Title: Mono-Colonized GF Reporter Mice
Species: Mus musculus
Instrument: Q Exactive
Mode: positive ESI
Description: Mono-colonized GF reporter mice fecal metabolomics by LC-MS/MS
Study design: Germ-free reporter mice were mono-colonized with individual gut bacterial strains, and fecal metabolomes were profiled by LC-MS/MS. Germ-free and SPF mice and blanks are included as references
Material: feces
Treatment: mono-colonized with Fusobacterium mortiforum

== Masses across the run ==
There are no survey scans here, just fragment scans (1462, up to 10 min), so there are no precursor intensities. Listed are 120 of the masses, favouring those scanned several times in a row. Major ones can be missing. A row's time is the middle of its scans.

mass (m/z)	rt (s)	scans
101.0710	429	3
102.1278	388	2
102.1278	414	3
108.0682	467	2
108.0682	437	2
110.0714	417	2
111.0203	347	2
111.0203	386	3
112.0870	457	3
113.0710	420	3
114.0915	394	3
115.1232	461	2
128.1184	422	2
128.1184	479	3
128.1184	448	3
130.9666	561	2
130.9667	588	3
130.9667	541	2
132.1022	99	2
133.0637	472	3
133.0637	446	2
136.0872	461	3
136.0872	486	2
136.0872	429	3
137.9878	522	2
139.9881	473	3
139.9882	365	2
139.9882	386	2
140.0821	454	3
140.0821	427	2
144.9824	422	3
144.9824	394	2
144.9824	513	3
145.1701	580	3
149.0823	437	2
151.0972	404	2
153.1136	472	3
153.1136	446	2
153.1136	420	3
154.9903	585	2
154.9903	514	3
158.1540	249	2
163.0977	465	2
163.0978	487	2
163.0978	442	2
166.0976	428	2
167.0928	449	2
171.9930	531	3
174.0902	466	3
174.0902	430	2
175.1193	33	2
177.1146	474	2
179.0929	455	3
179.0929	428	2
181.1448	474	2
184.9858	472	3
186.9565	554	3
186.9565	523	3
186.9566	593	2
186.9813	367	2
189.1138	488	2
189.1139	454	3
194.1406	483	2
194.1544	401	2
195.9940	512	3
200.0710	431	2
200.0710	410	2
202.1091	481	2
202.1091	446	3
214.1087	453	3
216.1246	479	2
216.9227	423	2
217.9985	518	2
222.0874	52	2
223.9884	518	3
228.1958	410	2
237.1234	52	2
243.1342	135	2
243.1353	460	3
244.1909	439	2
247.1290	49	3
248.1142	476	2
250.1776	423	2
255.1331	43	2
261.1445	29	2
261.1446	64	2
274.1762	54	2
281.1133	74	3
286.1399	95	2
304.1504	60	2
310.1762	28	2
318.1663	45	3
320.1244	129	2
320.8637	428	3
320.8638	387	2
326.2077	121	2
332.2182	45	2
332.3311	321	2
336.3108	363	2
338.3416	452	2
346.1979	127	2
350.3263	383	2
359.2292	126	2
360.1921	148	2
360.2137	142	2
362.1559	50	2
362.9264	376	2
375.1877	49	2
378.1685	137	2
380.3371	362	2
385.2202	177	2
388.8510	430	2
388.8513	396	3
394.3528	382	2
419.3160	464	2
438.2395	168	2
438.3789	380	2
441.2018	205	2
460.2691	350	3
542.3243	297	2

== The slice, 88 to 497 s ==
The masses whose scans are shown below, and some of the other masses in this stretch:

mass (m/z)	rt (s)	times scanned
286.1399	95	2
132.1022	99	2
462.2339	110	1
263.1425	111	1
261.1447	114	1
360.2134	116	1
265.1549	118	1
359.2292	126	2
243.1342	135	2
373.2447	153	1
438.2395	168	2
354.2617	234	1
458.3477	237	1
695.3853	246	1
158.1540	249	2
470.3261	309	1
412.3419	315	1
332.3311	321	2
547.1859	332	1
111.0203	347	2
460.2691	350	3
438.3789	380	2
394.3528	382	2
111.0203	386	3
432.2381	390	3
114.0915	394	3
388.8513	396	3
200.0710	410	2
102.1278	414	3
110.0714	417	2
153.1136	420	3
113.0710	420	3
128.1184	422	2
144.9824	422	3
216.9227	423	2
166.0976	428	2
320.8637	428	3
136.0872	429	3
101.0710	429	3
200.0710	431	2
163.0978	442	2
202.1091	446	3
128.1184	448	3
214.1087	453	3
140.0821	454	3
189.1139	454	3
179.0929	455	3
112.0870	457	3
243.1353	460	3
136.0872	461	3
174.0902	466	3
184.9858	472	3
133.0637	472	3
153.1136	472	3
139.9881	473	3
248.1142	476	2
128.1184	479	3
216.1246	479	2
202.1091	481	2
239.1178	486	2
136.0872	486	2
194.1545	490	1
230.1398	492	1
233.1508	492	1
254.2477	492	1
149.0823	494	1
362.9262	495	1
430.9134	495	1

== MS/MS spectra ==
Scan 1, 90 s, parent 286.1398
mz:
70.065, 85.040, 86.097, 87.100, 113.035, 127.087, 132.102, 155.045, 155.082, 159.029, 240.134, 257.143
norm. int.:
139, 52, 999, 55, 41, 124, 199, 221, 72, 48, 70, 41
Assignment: Likely formula C12H19N3O5 ([M+H]+, ion C12H20N3O5+). Estimated probability 0.91.
Possible structures for C12H19N3O5 [M+H]+ (probability):
- 26% CC(C)CC(NC(=O)CCC1NC(=O)NC1=O)C(=O)O
- 74% something else

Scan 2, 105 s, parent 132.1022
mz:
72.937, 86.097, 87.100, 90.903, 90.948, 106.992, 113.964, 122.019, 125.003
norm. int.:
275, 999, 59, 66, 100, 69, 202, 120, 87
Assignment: Likely formula C6H13NO2 ([M+H]+, ion C6H14NO2+). Estimated probability 0.98.
Possible structures for C6H13NO2 [M+H]+ (probability):
- 29% Leucine, CC(C)CC(N)C(=O)O
- 12% Isoleucine, CCC(C)C(N)C(=O)O
- 5% Norleucine, CCCCC(N)C(=O)O
- 54% something else

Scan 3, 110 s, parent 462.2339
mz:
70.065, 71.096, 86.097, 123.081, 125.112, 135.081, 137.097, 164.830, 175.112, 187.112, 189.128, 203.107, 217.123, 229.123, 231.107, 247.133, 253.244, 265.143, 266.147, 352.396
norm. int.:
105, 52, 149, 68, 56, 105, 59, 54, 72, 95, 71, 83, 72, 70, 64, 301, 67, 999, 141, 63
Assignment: Likely formula C21H32O10 ([M+NH4]+, ion C21H36NO10+). Estimated probability 0.92.
Possible structures for C21H32O10 [M+NH4]+ (probability):
- 42% dihydrophaseic acid 4-O-glucoside, CC(C=CC1(O)C2(C)COC1(C)CC(OC1OC(CO)C(O)C(O)C1O)C2)=CC(=O)O
- 11% CC1C2(OC3OC(CO)C(O)C(O)C3O)CC34CC(=O)OC3(CC(O)C4C)C1(C)CO2
- 47% something else

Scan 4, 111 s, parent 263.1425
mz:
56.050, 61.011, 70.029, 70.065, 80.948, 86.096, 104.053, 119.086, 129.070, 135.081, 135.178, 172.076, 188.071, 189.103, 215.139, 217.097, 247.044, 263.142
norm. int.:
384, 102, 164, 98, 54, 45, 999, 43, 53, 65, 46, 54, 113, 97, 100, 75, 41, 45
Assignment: Likely formula C11H22N2O3S ([M+H]+, ion C11H23N2O3S+). Estimated probability 0.92. Class: Carboxylic acids and derivatives.

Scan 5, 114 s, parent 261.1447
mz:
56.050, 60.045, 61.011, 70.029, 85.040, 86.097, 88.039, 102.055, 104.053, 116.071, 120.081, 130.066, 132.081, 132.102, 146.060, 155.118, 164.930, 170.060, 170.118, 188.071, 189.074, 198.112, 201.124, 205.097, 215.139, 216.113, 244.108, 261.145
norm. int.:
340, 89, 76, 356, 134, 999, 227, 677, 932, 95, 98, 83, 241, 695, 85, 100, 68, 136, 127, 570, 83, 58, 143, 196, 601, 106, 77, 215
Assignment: Likely formula C11H20N2O5 ([M+H]+, ion C11H21N2O5+). Estimated probability 0.98.

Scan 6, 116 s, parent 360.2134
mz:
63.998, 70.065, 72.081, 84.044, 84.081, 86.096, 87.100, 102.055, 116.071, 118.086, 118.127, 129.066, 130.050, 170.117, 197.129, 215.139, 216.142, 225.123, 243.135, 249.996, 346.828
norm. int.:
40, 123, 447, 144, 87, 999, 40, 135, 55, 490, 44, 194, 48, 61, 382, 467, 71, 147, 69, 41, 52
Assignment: [M+H]+ of C16H29N3O6; a weak lead is Glu-Ile-Val, CCC(C)C(NC(=O)C(N)CCC(=O)O)C(=O)NC(C(=O)O)C(C)C or something close to it. Estimated probability 0.51.
Possible structures for C16H29N3O6 [M+H]+ (probability):
- 34% Glu-Ile-Val, CCC(C)C(NC(=O)C(N)CCC(=O)O)C(=O)NC(C(=O)O)C(C)C
- 9% Glu-Leu-Val, CC(C)CC(NC(=O)C(N)CCC(=O)O)C(=O)NC(C(=O)O)C(C)C
- 57% something else

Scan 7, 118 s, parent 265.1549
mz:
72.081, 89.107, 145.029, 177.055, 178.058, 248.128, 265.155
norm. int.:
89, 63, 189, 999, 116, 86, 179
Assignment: [M+H]+ of Feruloylputrescine (C14H20N2O3); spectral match. COc1cc(C=CC(=O)NCCCCN)ccc1O Regioisomers cannot be ruled out by MS2.

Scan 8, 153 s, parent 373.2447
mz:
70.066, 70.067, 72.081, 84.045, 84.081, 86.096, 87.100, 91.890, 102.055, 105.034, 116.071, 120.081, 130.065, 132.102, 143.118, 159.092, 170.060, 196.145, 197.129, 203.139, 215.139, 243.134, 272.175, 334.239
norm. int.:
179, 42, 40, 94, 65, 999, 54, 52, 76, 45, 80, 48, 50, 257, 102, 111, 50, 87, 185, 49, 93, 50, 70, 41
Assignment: [M+H]+ of C17H32N4O5; a weak lead is Gln-Leu-Ile, CCC(C)C(NC(=O)C(CC(C)C)NC(=O)C(N)CCC(N)=O)C(=O)O or something close to it. Estimated probability 0.50.

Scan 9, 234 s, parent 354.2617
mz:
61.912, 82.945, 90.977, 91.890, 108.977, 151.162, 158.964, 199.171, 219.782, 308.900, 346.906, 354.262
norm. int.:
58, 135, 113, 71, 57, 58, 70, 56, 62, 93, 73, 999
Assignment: Composition C18H37NNaO4+; not identified further. Another ion of the same compound would help confirm this.

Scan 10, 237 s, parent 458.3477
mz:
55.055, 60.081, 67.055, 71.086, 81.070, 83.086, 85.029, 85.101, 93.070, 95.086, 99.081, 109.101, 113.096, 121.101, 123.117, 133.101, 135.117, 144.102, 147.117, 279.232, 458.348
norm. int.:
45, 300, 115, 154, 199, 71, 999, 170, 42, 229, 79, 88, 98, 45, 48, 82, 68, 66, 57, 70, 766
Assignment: Level 3: CAR 18:1;O2 | C25H47NO6 | [M+H]+.

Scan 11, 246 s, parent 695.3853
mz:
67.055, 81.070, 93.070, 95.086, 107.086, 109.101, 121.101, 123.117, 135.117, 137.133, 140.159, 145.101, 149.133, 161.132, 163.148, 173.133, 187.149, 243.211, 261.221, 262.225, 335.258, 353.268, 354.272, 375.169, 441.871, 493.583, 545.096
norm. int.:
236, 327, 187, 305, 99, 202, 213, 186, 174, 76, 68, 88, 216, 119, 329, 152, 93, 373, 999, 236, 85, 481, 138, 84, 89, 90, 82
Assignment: Ion formula probably C33H59O15+. Estimated probability 0.55.

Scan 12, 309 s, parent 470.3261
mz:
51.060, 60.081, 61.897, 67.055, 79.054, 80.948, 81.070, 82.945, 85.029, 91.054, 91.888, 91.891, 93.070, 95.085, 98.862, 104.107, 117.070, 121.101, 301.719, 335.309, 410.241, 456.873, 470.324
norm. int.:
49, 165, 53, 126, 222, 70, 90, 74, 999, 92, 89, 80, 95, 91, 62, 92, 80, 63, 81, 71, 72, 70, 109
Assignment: Probably CAR 20:4, C27H45NO4, as [M+Na]+. Another ion of the same compound would help confirm this. Estimated probability 0.85.

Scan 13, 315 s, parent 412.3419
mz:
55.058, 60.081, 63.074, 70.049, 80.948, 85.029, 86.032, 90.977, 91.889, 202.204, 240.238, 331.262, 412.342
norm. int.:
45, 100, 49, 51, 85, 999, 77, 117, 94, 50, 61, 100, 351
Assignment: Ion formula probably C24H46NO4+. Another ion of the same compound would help confirm this. Estimated probability 0.54.

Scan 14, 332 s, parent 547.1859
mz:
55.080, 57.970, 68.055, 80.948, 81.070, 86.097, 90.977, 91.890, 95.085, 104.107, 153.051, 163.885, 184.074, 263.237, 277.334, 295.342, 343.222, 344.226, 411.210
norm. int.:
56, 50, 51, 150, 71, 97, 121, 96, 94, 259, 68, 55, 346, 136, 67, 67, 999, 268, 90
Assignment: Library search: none. Formula: undetermined. Fragments with one fitting formula: 104.107 C5H14NO+, 95.085 C7H11+, 86.097 C5H12N+, 81.070 C6H9+.

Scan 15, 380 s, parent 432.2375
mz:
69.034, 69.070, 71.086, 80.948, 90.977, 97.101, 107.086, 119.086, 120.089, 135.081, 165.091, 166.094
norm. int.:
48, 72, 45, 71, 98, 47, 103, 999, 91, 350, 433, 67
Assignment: Composition C24H34NO6+; not identified further. A better scan would help confirm this. Estimated probability 0.91.

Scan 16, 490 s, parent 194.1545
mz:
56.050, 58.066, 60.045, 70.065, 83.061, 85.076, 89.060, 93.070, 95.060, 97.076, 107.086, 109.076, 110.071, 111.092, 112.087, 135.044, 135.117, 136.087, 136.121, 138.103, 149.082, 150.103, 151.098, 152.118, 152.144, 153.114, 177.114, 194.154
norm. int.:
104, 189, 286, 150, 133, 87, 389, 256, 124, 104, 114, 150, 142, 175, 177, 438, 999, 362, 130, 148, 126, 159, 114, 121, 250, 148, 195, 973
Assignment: Composition C12H20NO+; not identified further. A better scan would help confirm this.

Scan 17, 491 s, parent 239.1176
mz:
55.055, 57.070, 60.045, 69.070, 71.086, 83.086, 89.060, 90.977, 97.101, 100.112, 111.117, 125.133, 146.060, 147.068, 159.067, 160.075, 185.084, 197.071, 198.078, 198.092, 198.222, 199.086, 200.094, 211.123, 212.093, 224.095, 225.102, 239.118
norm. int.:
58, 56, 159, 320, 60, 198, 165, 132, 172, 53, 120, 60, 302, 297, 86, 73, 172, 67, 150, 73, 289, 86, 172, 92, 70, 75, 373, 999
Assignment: Ion formula probably C15H15N2O+. A better scan would help confirm this. Estimated probability 0.82.

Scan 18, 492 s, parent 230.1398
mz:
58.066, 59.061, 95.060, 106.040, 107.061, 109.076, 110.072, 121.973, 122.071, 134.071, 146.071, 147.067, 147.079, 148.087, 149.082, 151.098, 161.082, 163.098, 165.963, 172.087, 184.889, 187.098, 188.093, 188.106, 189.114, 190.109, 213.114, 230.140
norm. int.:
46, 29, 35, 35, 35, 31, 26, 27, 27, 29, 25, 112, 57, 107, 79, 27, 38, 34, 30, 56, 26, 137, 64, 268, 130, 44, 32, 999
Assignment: Ion formula probably C12H16N5+. A better scan would help confirm this. Estimated probability 0.78.

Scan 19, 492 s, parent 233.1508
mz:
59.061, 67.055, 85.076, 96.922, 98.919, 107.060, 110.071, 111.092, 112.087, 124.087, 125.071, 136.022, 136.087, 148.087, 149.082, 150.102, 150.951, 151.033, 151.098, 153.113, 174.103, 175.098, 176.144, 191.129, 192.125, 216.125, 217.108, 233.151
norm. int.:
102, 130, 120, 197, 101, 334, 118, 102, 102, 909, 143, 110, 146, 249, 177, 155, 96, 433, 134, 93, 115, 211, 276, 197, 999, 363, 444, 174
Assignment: Ion formula probably C11H17N6+. Another ion of the same compound would help confirm this. Estimated probability 0.79.

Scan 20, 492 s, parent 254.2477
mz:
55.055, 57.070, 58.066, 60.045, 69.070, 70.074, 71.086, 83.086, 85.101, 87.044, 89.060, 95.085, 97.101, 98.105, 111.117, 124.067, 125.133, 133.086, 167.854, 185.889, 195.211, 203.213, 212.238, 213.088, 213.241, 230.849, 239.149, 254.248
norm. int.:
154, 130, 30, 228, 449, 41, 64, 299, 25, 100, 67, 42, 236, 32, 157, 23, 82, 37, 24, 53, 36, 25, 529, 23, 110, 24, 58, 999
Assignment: Likely formula C16H31NO ([M+H]+, ion C16H32NO+). Estimated probability 0.80.

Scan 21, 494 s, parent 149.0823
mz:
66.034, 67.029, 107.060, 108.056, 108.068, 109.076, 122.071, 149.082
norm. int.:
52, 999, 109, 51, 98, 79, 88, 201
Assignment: Likely formula C7H8N4 ([M+H]+, ion C7H9N4+). Estimated probability 0.80.
Possible structures for C7H8N4 [M+H]+ (probability):
- 11% (2,6-dimethylpyrimidin-4-yl)cyanamide, Cc1cc(NC#N)nc(C)n1
- 11% (4,6-Dimethylpyrimidin-2-yl)cyanamide, Cc1cc(C)nc(NC#N)n1
- 10% 5,7-dimethyl-[1,2,4]triazolo[1,5-a]pyrimidine, Cc1cc(C)n2ncnc2n1
- 68% something else

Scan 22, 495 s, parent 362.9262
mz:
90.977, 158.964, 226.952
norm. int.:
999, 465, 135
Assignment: Reads as salt cluster ion. Estimated probability 0.94.

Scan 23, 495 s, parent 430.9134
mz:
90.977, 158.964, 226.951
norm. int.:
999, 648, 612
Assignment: Reads as salt cluster ion. Estimated probability 0.84.

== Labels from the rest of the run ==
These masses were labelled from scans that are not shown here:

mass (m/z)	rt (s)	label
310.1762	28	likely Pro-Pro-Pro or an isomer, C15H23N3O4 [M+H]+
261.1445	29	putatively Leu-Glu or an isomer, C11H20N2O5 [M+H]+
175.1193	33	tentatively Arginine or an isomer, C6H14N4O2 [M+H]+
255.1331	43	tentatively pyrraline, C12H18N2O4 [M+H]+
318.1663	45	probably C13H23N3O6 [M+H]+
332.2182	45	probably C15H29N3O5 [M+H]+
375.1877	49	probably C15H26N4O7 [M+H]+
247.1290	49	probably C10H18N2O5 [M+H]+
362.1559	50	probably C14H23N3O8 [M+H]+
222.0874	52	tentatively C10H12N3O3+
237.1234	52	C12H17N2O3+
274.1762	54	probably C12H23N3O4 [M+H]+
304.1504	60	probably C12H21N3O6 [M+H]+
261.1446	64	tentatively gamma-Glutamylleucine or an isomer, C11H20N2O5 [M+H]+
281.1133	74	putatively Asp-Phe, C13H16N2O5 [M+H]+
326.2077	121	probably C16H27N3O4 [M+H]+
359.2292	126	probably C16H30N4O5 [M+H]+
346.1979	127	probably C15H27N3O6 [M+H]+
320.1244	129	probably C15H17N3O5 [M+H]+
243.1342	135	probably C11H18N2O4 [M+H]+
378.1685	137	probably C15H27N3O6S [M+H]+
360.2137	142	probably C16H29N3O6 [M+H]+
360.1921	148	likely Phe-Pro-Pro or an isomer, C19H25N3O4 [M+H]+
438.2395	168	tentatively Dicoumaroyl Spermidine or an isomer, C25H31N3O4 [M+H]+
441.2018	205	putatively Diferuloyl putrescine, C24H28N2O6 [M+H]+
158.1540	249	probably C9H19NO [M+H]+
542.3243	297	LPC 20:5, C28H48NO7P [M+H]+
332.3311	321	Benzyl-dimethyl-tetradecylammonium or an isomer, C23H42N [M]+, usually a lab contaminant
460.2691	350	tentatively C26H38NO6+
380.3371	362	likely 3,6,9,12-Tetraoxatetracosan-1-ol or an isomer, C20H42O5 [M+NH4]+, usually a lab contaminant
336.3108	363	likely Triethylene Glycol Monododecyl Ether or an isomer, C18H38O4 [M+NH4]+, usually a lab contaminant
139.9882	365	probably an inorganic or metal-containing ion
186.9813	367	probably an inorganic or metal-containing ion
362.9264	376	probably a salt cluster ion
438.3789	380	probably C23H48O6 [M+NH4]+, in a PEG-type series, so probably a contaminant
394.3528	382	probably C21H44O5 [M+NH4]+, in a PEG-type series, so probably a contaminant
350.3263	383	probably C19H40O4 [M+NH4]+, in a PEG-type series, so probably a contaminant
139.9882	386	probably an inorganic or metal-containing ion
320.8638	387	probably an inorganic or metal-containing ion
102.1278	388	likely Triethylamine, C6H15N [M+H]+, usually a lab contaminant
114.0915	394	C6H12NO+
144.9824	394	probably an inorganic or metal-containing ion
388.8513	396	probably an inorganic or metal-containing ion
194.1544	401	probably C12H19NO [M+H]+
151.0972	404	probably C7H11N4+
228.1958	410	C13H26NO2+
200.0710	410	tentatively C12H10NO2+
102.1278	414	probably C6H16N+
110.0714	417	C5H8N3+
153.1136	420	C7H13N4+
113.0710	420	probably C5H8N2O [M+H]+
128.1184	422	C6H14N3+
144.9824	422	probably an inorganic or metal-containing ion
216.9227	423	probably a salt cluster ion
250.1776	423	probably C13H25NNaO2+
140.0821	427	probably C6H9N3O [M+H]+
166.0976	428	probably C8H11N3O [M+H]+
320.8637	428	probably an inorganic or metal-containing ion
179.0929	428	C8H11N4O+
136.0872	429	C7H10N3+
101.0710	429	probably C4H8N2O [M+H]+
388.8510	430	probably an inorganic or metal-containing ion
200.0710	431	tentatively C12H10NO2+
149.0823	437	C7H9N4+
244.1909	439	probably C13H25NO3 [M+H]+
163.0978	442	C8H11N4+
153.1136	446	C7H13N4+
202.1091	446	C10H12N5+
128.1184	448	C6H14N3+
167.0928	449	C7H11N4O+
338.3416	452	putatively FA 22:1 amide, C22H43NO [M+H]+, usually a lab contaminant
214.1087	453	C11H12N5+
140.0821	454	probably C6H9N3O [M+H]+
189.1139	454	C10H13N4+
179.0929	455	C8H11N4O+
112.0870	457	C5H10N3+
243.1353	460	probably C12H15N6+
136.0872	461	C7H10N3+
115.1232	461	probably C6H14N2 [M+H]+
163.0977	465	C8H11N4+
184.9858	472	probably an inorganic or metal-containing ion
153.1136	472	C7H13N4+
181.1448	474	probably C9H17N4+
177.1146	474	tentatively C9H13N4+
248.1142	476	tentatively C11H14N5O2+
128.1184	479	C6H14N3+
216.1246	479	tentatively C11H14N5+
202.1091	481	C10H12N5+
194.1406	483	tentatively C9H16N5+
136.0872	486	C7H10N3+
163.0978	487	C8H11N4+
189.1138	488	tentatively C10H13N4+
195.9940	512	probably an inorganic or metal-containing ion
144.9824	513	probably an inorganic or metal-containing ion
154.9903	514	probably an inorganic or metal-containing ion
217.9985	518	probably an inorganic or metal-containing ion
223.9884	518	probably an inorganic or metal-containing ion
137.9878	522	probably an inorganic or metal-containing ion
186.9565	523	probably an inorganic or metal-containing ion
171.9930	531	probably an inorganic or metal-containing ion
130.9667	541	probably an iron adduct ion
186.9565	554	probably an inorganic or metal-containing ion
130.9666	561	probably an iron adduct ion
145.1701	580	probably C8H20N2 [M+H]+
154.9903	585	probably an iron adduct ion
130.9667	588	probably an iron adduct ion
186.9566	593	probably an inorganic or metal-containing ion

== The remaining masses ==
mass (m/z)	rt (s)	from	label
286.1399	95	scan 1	probably C12H19N3O5 [M+H]+
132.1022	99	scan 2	probably C6H13NO2 [M+H]+
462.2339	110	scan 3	probably C21H32O10 [M+NH4]+
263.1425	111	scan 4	probably C11H22N2O3S [M+H]+
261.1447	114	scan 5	probably C11H20N2O5 [M+H]+
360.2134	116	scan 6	tentatively Glu-Ile-Val or an isomer, C16H29N3O6 [M+H]+
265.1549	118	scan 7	putatively Feruloylputrescine, C14H20N2O3 [M+H]+
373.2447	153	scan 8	tentatively Gln-Leu-Ile or an isomer, C17H32N4O5 [M+H]+
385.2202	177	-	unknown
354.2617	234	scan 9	probably C18H37NNaO4+
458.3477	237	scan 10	CAR 18:1;O2, C25H47NO6 [M+H]+
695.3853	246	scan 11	tentatively C33H59O15+
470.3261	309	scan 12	likely CAR 20:4, C27H45NO4 [M+Na]+
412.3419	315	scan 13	tentatively C24H46NO4+
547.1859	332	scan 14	unknown
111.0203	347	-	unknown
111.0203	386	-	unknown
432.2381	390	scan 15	probably C24H34NO6+
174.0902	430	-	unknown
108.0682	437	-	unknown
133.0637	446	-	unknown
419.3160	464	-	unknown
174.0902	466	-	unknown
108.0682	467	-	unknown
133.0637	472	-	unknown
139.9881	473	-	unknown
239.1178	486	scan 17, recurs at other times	tentatively C15H15N2O+ (perhaps background, or a peak's tail)
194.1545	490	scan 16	probably C12H20NO+
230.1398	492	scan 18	tentatively C12H16N5+
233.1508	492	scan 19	tentatively C11H17N6+
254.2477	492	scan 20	probably C16H31NO [M+H]+
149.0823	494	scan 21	probably C7H8N4 [M+H]+
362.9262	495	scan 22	probably a salt cluster ion
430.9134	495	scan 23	probably a salt cluster ion